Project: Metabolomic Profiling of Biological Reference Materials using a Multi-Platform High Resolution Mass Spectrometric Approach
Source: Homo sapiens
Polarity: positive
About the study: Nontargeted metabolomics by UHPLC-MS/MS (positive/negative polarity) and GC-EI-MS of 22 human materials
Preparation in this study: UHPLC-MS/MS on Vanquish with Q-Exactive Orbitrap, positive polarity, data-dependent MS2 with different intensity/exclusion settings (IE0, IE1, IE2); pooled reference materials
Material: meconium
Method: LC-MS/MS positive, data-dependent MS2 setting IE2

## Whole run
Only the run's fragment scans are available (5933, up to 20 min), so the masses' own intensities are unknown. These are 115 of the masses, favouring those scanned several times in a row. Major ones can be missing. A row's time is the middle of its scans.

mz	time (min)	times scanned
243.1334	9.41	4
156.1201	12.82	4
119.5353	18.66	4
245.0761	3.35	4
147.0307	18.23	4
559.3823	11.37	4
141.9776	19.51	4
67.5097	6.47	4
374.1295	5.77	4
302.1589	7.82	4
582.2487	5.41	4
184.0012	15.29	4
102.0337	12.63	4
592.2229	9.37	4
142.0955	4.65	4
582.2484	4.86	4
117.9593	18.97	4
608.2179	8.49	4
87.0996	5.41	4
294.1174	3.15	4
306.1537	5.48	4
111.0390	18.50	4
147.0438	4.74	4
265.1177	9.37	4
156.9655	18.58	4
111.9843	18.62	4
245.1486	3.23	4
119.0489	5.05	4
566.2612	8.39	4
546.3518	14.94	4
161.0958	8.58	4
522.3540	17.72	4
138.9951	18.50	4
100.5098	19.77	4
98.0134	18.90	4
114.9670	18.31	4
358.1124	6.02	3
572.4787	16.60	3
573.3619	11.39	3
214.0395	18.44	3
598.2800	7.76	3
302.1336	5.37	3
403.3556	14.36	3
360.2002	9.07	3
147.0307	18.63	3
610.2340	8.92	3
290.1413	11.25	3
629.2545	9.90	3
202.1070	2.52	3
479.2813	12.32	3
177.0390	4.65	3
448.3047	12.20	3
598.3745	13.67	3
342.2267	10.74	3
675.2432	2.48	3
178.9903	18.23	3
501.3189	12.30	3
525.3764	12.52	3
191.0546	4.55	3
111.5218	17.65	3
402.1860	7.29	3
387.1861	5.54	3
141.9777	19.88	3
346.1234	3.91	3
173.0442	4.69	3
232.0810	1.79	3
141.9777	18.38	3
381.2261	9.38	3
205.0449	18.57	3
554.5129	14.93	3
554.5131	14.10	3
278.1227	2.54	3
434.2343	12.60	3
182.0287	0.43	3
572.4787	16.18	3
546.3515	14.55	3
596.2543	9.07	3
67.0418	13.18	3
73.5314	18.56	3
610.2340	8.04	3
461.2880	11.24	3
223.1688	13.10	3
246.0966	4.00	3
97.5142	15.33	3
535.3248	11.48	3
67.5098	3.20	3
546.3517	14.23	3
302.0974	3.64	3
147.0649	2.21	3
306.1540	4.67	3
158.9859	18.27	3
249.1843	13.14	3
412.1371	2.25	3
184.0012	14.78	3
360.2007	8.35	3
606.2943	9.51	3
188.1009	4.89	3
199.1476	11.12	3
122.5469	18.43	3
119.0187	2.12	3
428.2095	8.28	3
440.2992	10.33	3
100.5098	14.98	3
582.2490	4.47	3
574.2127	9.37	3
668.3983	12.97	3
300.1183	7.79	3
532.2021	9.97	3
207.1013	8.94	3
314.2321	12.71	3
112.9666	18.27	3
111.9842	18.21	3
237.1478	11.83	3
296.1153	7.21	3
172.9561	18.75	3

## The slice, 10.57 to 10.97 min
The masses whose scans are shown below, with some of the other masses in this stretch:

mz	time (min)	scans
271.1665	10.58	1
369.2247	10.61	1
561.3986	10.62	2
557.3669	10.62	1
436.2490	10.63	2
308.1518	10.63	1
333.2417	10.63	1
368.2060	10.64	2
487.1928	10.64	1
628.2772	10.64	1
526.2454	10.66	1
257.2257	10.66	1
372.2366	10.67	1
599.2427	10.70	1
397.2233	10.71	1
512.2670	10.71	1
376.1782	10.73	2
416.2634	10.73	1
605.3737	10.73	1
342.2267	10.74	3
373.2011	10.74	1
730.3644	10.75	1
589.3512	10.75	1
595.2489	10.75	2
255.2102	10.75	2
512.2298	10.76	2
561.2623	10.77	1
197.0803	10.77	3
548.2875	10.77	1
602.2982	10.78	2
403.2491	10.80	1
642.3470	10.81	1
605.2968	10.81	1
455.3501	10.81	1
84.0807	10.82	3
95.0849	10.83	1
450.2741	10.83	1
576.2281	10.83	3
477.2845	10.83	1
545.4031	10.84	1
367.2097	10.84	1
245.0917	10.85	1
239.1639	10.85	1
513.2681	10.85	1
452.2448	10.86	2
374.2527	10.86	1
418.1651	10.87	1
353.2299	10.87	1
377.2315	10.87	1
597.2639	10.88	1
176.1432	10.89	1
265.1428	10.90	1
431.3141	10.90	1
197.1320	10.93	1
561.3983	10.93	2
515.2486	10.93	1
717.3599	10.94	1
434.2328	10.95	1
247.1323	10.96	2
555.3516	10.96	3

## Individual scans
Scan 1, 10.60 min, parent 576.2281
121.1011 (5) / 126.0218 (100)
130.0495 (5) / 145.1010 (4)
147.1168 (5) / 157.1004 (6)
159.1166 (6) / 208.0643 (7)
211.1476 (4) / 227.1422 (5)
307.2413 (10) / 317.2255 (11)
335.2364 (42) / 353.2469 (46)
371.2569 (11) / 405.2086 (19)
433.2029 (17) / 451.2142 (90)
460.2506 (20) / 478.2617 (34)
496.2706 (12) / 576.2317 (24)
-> The ion is C26H42NO9S2+. Likely class: Steroids and steroid derivatives.
Peak formulas, by exact mass: 121.1011 C9H13+; 126.0218 C2H8NO3S+; 130.0495 C5H8NO3+; 145.1010 C11H13+; 147.1168 C11H15+; 157.1004 C12H13+; 159.1166 C12H15+; 208.0643 C7H14NO4S+; 211.1476 C16H19+; 227.1422 C16H19O+; 307.2413 C23H31+; 317.2255 C24H29+; 335.2364 C24H31O+; 353.2469 C24H33O2+; 371.2569 C24H35O3+; 405.2086 C23H33O4S+ (C3H9NO5S lost); 433.2029 C24H33O5S+; 451.2142 C24H35O6S+ (C2H7NO3S lost); 478.2617 C26H40NO5S+ (H2O4S lost); 496.2706 C26H42NO6S+ (SO3 lost); 576.2317 C26H42NO9S2+ (precursor)

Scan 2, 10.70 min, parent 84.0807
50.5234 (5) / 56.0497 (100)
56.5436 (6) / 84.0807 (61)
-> Ion C5H10N+, likely [M+H]+ of C5H9N; structure open. A better scan would help confirm this.
Chance of each structure for C5H9N [M+H]+: Pentanenitrile, CCCCC#N: 0.31; 2-Methylbutyronitrile, CCC(C)C#N: 0.05; 1-methyl-1-azaspiro[2.2]pentane, CN1CC12CC2: 0.03; not listed: 0.61
Peak formulas, by exact mass: 56.0497 C3H6N+ (C2H4 lost); 84.0807 C5H10N+ (precursor)

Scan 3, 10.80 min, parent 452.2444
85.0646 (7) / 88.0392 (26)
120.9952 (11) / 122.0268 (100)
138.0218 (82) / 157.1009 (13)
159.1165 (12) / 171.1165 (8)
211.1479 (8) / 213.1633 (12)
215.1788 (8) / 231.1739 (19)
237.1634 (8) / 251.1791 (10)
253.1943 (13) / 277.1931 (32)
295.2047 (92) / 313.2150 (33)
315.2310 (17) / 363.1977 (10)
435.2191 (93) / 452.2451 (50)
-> Ion C24H38NO5S+, likely [M+H]+ of C24H37NO5S; structure open. Likely class: Steroids and steroid derivatives.
Peak formulas, by exact mass: 85.0646 C5H9O+; 88.0392 C3H6NO2+; 120.9952 C3H5O3S+; 122.0268 C3H8NO2S+; 138.0218 C3H8NO3S+; 157.1009 C12H13+; 159.1165 C12H15+; 171.1165 C13H15+; 211.1479 C16H19+; 213.1633 C16H21+; 215.1788 C16H23+; 231.1739 C16H23O+; 237.1634 C18H21+; 251.1791 C19H23+; 253.1943 C19H25+ (C5H13NO5S lost); 295.2047 C21H27O+; 313.2150 C21H29O2+ (C3H9NO3S lost); 315.2310 C21H31O2+ (C3H7NO3S lost); 363.1977 C21H31O3S+ (C3H7NO2 lost); 435.2191 C24H35O5S+ (NH3 lost); 452.2451 C24H38NO5S+ (precursor)

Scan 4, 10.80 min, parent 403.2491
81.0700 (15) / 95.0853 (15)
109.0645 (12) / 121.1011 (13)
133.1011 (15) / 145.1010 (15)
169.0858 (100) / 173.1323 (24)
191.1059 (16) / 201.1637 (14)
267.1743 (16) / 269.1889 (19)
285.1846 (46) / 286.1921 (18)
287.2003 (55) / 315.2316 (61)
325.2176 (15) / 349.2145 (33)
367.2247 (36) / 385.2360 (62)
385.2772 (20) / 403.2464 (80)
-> Small ions: 173.1323 C13H17+, 145.1010 C11H13+, 133.1011 C10H13+, 121.1011 C9H13+, 109.0645 C7H9O+, 95.0853 C7H11+, 81.0700 C6H9+.

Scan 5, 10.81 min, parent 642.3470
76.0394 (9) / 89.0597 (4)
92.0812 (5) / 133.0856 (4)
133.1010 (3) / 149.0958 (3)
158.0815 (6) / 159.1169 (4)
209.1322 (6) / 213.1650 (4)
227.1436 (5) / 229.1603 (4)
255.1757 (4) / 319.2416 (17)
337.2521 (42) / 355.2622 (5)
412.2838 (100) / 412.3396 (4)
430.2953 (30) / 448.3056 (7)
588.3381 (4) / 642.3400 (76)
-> Small ions: 158.0815 C7H12NO3+, 76.0394 C2H6NO2+.

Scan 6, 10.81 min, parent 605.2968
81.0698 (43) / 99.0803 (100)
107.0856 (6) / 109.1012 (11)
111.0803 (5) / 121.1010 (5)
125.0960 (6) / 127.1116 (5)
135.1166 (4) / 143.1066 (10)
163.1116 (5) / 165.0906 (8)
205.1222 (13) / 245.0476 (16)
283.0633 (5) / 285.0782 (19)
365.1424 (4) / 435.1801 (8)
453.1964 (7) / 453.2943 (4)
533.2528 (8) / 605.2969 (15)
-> Tentative composition C33H41N4O7+. The call may need more than this one scan.
Peak formulas, by exact mass: 81.0698 C6H9+; 99.0803 C6H11O+; 107.0856 C8H11+; 109.1012 C8H13+; 111.0803 C7H11O+; 121.1010 C9H13+; 125.0960 C8H13O+; 127.1116 C8H15O+; 135.1166 C10H15+; 143.1066 C8H15O2+; 163.1116 C11H15O+; 165.0906 C10H13O2+; 205.1222 C13H17O2+; 285.0782 C19H11NO2+•; 435.1801 C26H27O6+ (C7H14N4O lost); 605.2969 C33H41N4O7+ (precursor)

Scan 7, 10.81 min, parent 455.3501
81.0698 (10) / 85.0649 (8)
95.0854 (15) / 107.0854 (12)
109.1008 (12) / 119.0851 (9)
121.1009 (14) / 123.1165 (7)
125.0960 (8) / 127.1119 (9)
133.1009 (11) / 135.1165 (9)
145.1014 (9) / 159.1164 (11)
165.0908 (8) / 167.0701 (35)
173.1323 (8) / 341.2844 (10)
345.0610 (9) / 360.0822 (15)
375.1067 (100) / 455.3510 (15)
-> Small ions: 173.1323 C13H17+, 159.1164 C12H15+, 145.1014 C11H13+, 135.1165 C10H15+, 133.1009 C10H13+, 127.1119 C8H15O+, 125.0960 C8H13O+, 123.1165 C9H15+, 121.1009 C9H13+, 119.0851 C9H11+, 109.1008 C8H13+, 107.0854 C8H11+, 95.0854 C7H11+, 85.0649 C5H9O+, 81.0698 C6H9+.

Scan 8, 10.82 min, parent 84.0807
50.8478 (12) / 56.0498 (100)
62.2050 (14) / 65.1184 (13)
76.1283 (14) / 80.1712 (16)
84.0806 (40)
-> The ion is C5H10N+. A better scan would help confirm this.
Chance of each structure for C5H11NO [M+H-H2O]+: Prolinol, OCC1CCCN1: 0.08; piperidin-4-ol, OC1CCNCC1: 0.03; not listed: 0.89
Peak formulas, by exact mass: 56.0498 C3H6N+ (C2H4 lost); 84.0806 C5H10N+ (precursor)

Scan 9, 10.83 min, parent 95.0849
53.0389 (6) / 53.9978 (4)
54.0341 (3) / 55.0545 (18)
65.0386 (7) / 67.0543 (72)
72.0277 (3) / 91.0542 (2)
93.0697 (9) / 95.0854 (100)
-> The ion is C7H11+.
Peak formulas, by exact mass: 53.0389 C4H5+ (C3H6 lost); 55.0545 C4H7+ (C3H4 lost); 65.0386 C5H5+ (C2H6 lost); 67.0543 C5H7+ (C2H4 lost); 95.0854 C7H11+ (precursor)

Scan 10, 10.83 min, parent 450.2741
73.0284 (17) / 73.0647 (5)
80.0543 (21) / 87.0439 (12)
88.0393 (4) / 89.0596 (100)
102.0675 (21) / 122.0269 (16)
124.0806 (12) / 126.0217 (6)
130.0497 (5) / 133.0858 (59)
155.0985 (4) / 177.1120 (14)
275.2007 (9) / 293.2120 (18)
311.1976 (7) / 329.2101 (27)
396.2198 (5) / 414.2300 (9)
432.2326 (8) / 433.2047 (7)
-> Small ions: 133.0858 C6H13O3+, 89.0596 C4H9O2+, 87.0439 C4H7O2+, 73.0284 C3H5O2+. Often a marker: 133.0858 (polyethylene glycol unit), 89.0596 (polyethylene glycol unit); isomers are possible.

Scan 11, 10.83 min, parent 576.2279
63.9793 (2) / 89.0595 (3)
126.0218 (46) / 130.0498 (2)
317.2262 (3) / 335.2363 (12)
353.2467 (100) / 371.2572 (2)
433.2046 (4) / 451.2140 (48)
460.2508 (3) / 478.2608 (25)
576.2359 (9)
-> The ion is C26H42NO9S2+. Likely class: Steroids and steroid derivatives.
Peak formulas, by exact mass: 126.0218 C2H8NO3S+; 335.2363 C24H31O+; 353.2467 C24H33O2+; 433.2046 C24H33O5S+; 451.2140 C24H35O6S+ (C2H7NO3S lost); 478.2608 C26H40NO5S+ (H2O4S lost)

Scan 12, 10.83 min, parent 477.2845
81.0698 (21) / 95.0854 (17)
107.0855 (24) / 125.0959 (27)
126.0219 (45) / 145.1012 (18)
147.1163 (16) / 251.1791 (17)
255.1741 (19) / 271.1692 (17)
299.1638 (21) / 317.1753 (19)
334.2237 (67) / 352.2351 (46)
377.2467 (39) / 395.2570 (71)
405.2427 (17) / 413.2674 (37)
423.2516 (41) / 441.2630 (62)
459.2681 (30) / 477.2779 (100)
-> Mass differences fit 2 H2O to 441.2630. Small ions: 147.1163 C11H15+, 145.1012 C11H13+, 125.0959 C8H13O+, 107.0855 C8H11+, 95.0854 C7H11+, 81.0698 C6H9+.

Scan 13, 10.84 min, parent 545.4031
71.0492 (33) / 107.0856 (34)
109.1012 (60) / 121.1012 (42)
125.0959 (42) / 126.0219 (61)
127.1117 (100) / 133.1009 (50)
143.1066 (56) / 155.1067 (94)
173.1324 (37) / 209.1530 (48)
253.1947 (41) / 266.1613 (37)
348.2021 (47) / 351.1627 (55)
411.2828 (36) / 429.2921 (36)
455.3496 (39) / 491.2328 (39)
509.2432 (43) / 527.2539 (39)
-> Tentative composition C30H57O8+.
Peak formulas, by exact mass: 71.0492 C4H7O+; 107.0856 C8H11+; 109.1012 C8H13+; 121.1012 C9H13+; 125.0959 C8H13O+; 127.1117 C8H15O+; 133.1009 C10H13+; 143.1066 C8H15O2+; 155.1067 C9H15O2+; 173.1324 C13H17+; 209.1530 C13H21O2+; 253.1947 C19H25+; 455.3496 C30H47O3+

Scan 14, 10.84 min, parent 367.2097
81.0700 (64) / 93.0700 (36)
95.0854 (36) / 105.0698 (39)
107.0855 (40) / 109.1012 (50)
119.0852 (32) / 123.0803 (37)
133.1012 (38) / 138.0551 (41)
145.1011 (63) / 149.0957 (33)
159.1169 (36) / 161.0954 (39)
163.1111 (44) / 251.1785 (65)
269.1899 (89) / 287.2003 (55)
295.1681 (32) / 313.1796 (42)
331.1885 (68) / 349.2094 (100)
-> Mass differences fit 2 H2O to 331.1885. Small ions: 159.1169 C12H15+, 149.0957 C10H13O+, 145.1011 C11H13+, 138.0551 C7H8NO2+, 133.1012 C10H13+, 123.0803 C8H11O+, 119.0852 C9H11+, 109.1012 C8H13+, 107.0855 C8H11+, 105.0698 C8H9+, 95.0854 C7H11+, 93.0700 C7H9+, 81.0700 C6H9+.

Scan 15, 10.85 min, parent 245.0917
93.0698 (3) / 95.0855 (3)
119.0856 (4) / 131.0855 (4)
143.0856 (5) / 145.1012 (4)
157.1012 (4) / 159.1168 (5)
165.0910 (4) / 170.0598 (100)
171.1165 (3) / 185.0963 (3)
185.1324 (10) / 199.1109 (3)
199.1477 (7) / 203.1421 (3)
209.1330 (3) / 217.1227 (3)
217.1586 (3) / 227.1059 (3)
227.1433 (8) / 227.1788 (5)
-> Ion C13H13N2O3+, likely [M+H]+ of C13H12N2O3; structure open.
Chance of each structure for C13H12N2O3 [M+H]+: Indolyl-3-acryloylglycine, O=C(O)CNC(=O)C=Cc1c[nH]c2ccccc12: 0.38; not listed: 0.62
Peak formulas, by exact mass: 131.0855 C10H11+ (C3H2N2O3 lost); 143.0856 C11H11+ (C2H2N2O3 lost); 145.1012 C11H13+ (C2N2O3 lost); 157.1012 C12H13+ (CN2O3 lost); 170.0598 C11H8NO+ (C2H5NO2 lost)

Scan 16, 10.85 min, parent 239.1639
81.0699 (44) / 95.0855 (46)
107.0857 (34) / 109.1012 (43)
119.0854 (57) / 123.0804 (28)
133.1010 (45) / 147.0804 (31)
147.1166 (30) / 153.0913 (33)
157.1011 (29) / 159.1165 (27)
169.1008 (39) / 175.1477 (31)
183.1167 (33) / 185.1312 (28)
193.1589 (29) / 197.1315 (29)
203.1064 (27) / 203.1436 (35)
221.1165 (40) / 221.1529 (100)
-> The ion is C14H23O3+.
Peak formulas, by exact mass: 81.0699 C6H9+ (C8H14O3 lost); 95.0855 C7H11+ (C7H12O3 lost); 107.0857 C8H11+ (C6H12O3 lost); 109.1012 C8H13+ (C6H10O3 lost); 119.0854 C9H11+ (C5H12O3 lost); 123.0804 C8H11O+ (C6H12O2 lost); 133.1010 C10H13+ (C4H10O3 lost); 147.1166 C11H15+ (C3H8O3 lost); 153.0913 C9H13O2+ (C5H10O lost); 157.1011 C12H13+; 159.1165 C12H15+; 169.1008 C13H13+; 175.1477 C13H19+ (CH2O2 + H2O lost); 185.1312 C14H17+ (3 H2O lost); 193.1589 C13H21O+ (CH2O2 lost); 203.1436 C14H19O+ (2 H2O lost); 221.1529 C14H21O2+ (H2O lost)

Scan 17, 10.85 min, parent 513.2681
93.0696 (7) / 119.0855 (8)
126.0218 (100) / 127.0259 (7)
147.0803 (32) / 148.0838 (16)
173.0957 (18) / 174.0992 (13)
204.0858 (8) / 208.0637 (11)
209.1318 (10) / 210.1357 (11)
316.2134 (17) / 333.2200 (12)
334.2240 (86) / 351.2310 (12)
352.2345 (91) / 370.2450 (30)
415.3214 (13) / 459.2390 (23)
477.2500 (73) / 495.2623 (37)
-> Small ions: 119.0855 C9H11+, 93.0696 C7H9+.

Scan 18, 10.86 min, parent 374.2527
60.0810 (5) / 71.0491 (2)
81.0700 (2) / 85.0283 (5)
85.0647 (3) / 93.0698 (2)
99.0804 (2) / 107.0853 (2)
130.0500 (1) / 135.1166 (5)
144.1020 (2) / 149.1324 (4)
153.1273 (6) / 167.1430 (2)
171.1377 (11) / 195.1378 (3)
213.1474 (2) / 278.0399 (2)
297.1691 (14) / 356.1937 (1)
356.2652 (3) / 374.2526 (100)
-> Ion C19H36NO6+, likely [M+H]+ of C19H35NO6; structure open. Likely class: Fatty Acyls.
Peak formulas, by exact mass: 60.0810 C3H10N+; 71.0491 C4H7O+; 81.0700 C6H9+; 85.0283 C4H5O2+; 85.0647 C5H9O+; 93.0698 C7H9+; 99.0804 C6H11O+; 107.0853 C8H11+; 130.0500 C5H8NO3+; 135.1166 C10H15+; 144.1020 C7H14NO2+; 149.1324 C11H17+; 153.1273 C10H17O+; 167.1430 C11H19O+; 171.1377 C10H19O2+; 195.1378 C12H19O2+ (C7H17NO4 lost); 213.1474 C12H21O3+ (C7H15NO3 lost); 297.1691 C16H25O5+; 374.2526 C19H36NO6+ (precursor)

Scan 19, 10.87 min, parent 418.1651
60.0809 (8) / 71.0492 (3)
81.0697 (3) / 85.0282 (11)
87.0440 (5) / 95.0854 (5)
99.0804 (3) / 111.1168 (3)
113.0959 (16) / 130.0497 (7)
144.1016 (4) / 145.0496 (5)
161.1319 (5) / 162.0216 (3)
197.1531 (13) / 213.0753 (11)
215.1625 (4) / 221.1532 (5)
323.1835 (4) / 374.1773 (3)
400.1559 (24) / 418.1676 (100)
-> Candidate ion formulas, none certain: C22H25FNO6+, score 0.22; C20H29NNaO5S+, score 0.13. Mass differences fit H2O to 400.1559. Small ions: 161.1319 C12H17+, 145.0496 C6H9O4+, 144.1016 C7H14NO2+, 130.0497 C5H8NO3+, 113.0959 C7H13O+, 111.1168 C8H15+, 99.0804 C6H11O+, 95.0854 C7H11+, 87.0440 C4H7O2+, 85.0282 C4H5O2+, 81.0697 C6H9+, 71.0492 C4H7O+, 60.0809 C3H10N+. Often a marker: 85.0282 (the acylcarnitine marker); isomers are possible.

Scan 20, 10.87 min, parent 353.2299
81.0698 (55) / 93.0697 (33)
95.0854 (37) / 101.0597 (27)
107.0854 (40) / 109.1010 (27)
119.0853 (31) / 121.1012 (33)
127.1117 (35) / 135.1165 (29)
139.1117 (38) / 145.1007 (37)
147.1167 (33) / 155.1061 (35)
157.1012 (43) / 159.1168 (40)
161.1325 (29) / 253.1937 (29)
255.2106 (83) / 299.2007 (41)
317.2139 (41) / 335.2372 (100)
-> Small ions: 161.1325 C12H17+, 159.1168 C12H15+, 157.1012 C12H13+, 155.1061 C9H15O2+, 147.1167 C11H15+, 145.1007 C11H13+, 139.1117 C9H15O+, 135.1165 C10H15+, 127.1117 C8H15O+, 121.1012 C9H13+, 119.0853 C9H11+, 109.1010 C8H13+, 107.0854 C8H11+, 101.0597 C5H9O2+, 95.0854 C7H11+, 93.0697 C7H9+, 81.0698 C6H9+.

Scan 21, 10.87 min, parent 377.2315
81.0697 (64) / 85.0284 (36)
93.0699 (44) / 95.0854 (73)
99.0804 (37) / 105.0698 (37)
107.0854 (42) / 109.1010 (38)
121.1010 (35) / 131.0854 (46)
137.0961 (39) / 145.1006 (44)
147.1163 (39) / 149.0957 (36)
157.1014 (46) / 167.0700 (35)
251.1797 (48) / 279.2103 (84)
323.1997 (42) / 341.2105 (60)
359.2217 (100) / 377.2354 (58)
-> The ion is C22H33O5+.
Peak formulas, by exact mass: 81.0697 C6H9+; 85.0284 C4H5O2+; 93.0699 C7H9+; 95.0854 C7H11+; 99.0804 C6H11O+; 105.0698 C8H9+; 107.0854 C8H11+; 109.1010 C8H13+; 121.1010 C9H13+; 131.0854 C10H11+; 137.0961 C9H13O+; 145.1006 C11H13+; 147.1163 C11H15+; 149.0957 C10H13O+; 157.1014 C12H13+; 167.0700 C9H11O3+; 251.1797 C19H23+; 279.2103 C21H27+; 323.1997 C22H27O2+ (3 H2O lost); 341.2105 C22H29O3+ (2 H2O lost); 359.2217 C22H31O4+ (H2O lost); 377.2354 C22H33O5+ (precursor)

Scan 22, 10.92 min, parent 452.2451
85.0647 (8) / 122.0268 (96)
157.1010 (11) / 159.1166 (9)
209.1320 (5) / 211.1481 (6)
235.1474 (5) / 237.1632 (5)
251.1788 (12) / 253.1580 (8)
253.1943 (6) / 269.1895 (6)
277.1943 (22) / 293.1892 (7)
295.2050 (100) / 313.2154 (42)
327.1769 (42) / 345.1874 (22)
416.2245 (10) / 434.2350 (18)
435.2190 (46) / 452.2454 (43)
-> Tentative composition C24H38NO5S+. Likely class: Steroids and steroid derivatives.
Peak formulas, by exact mass: 85.0647 C5H9O+; 122.0268 C3H8NO2S+; 157.1010 C12H13+; 159.1166 C12H15+; 209.1320 C16H17+; 211.1481 C16H19+; 235.1474 C18H19+; 237.1632 C18H21+; 251.1788 C19H23+; 253.1580 C18H21O+; 253.1943 C19H25+ (C5H13NO5S lost); 269.1895 C19H25O+ (C5H13NO4S lost); 277.1943 C21H25+; 293.1892 C21H25O+; 295.2050 C21H27O+; 313.2154 C21H29O2+ (C3H9NO3S lost); 327.1769 C21H27OS+; 345.1874 C21H29O2S+ (C3H9NO3 lost); 416.2245 C24H34NO3S+ (2 H2O lost); 434.2350 C24H36NO4S+ (H2O lost); 435.2190 C24H35O5S+ (NH3 lost); 452.2454 C24H38NO5S+ (precursor)

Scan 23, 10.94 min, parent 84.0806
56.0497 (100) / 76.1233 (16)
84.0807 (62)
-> The ion is C5H10N+. A better scan would help confirm this.
Peak formulas, by exact mass: 56.0497 C3H6N+ (C2H4 lost); 84.0807 C5H10N+ (precursor)

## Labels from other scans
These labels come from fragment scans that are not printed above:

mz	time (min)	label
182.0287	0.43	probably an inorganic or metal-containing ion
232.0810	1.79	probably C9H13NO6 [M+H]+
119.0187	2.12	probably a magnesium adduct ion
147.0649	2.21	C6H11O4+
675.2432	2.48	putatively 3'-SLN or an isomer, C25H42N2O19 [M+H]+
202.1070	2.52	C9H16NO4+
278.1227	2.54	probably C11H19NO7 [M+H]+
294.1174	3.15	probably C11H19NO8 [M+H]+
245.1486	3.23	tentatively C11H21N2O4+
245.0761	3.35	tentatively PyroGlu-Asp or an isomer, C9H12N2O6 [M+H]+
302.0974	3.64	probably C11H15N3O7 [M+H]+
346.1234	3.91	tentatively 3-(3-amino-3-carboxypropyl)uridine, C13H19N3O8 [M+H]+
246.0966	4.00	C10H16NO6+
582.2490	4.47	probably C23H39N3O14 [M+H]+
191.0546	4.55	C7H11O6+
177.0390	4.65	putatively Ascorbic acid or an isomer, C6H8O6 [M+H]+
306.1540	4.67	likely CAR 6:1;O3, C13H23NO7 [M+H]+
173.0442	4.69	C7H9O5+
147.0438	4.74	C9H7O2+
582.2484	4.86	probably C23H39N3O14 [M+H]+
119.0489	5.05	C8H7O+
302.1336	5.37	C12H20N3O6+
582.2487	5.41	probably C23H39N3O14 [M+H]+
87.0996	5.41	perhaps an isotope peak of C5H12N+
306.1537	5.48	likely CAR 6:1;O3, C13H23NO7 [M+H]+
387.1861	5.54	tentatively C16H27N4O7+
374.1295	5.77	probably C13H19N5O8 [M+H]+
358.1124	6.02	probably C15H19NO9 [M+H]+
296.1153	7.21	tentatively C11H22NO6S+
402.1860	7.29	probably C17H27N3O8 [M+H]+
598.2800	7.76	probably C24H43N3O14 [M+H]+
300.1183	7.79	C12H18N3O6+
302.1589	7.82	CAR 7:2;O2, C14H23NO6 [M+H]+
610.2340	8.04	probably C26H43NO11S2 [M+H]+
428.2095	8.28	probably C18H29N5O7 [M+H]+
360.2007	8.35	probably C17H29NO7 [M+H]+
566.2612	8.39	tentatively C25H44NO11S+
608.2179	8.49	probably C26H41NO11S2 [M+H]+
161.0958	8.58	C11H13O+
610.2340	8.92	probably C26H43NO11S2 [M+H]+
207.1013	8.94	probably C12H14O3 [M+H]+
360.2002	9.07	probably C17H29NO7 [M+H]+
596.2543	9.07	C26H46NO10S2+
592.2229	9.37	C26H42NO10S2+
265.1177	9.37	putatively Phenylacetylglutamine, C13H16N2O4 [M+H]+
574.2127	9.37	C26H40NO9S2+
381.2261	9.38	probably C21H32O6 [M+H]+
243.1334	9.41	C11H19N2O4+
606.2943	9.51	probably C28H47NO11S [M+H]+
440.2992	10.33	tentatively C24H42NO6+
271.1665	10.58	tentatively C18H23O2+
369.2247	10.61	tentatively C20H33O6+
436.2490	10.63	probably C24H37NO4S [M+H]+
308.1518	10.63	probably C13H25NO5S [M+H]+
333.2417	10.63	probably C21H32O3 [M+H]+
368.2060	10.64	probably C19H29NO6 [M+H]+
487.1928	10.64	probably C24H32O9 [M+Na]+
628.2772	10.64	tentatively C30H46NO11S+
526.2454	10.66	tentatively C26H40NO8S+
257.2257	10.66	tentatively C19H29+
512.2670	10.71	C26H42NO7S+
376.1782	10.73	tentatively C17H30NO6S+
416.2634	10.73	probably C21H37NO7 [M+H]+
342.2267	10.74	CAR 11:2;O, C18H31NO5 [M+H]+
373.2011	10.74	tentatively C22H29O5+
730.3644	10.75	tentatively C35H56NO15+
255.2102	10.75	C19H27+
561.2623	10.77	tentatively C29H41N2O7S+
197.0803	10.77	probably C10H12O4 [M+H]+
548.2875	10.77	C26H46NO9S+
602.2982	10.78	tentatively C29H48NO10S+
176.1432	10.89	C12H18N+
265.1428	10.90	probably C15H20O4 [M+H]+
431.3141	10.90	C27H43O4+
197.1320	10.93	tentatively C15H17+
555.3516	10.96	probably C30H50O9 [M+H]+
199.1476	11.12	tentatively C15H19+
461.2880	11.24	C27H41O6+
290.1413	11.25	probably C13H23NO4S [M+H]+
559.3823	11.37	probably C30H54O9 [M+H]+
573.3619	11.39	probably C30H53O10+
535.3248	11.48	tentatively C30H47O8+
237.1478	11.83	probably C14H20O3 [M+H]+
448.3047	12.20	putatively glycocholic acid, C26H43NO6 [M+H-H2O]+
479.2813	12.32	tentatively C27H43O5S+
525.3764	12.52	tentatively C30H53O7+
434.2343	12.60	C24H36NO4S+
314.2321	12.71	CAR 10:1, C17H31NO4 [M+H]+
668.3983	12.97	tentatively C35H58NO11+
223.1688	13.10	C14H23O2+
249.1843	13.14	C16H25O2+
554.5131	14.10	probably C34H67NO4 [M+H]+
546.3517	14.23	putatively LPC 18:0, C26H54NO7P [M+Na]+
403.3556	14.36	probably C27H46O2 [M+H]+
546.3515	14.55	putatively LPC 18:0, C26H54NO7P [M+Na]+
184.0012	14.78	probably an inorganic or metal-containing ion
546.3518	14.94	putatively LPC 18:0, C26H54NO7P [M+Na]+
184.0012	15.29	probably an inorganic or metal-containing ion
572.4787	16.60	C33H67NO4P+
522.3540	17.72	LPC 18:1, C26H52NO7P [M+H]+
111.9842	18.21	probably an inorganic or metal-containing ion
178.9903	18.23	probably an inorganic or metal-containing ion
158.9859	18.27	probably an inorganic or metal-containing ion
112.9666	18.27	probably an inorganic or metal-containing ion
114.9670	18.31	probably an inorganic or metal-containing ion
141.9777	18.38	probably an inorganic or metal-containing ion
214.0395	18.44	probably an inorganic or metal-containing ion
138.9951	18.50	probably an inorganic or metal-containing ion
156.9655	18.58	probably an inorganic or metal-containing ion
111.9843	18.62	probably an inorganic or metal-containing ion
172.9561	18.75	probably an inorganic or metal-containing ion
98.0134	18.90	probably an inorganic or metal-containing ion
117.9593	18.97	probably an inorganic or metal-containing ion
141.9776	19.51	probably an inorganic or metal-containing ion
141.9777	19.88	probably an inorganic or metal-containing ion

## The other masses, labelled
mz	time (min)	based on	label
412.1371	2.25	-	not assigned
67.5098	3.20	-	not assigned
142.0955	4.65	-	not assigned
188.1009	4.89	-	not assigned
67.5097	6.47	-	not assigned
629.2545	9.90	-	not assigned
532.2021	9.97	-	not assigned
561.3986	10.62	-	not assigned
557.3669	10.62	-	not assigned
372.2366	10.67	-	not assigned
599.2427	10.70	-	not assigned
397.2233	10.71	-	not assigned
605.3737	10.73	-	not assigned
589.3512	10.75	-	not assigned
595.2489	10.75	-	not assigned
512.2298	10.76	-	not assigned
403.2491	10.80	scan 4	not assigned
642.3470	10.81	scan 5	not assigned
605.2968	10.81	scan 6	tentatively C33H41N4O7+
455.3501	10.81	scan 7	not assigned
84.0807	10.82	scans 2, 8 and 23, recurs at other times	probably C5H9N [M+H]+ (perhaps background, or a peak's tail)
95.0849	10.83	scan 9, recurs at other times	C7H11+ (perhaps background, or a peak's tail)
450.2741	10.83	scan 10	not assigned
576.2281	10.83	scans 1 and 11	C26H42NO9S2+
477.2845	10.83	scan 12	not assigned
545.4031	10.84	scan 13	tentatively C30H57O8+
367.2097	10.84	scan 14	not assigned
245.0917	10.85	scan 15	probably C13H12N2O3 [M+H]+
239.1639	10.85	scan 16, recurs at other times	C14H23O3+ (perhaps background, or a peak's tail)
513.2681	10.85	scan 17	not assigned
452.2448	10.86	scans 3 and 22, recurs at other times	probably C24H37NO5S [M+H]+ (perhaps background, or a peak's tail)
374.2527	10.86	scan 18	probably C19H35NO6 [M+H]+
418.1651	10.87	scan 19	not assigned
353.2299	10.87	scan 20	not assigned
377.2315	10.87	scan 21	C22H33O5+
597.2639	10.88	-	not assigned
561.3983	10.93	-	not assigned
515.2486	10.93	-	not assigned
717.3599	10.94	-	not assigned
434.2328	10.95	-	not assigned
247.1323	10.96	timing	probably [M+H-H2O]+ of the molecule that gives 265.1428 (C15H20O4)
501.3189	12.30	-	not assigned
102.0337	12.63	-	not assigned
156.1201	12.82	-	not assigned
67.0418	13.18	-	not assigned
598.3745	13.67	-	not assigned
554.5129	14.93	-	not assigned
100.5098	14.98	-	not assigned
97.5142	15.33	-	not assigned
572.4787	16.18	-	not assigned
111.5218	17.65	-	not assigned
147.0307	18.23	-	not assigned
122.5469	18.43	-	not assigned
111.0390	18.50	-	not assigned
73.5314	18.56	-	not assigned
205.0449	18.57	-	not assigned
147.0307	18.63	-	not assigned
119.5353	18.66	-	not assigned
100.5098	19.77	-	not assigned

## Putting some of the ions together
- At 10.90 min, 2 masses probably come from one molecule, C15H20O4: 265.1428 [M+H]+ and 247.1323 [M+H-H2O]+.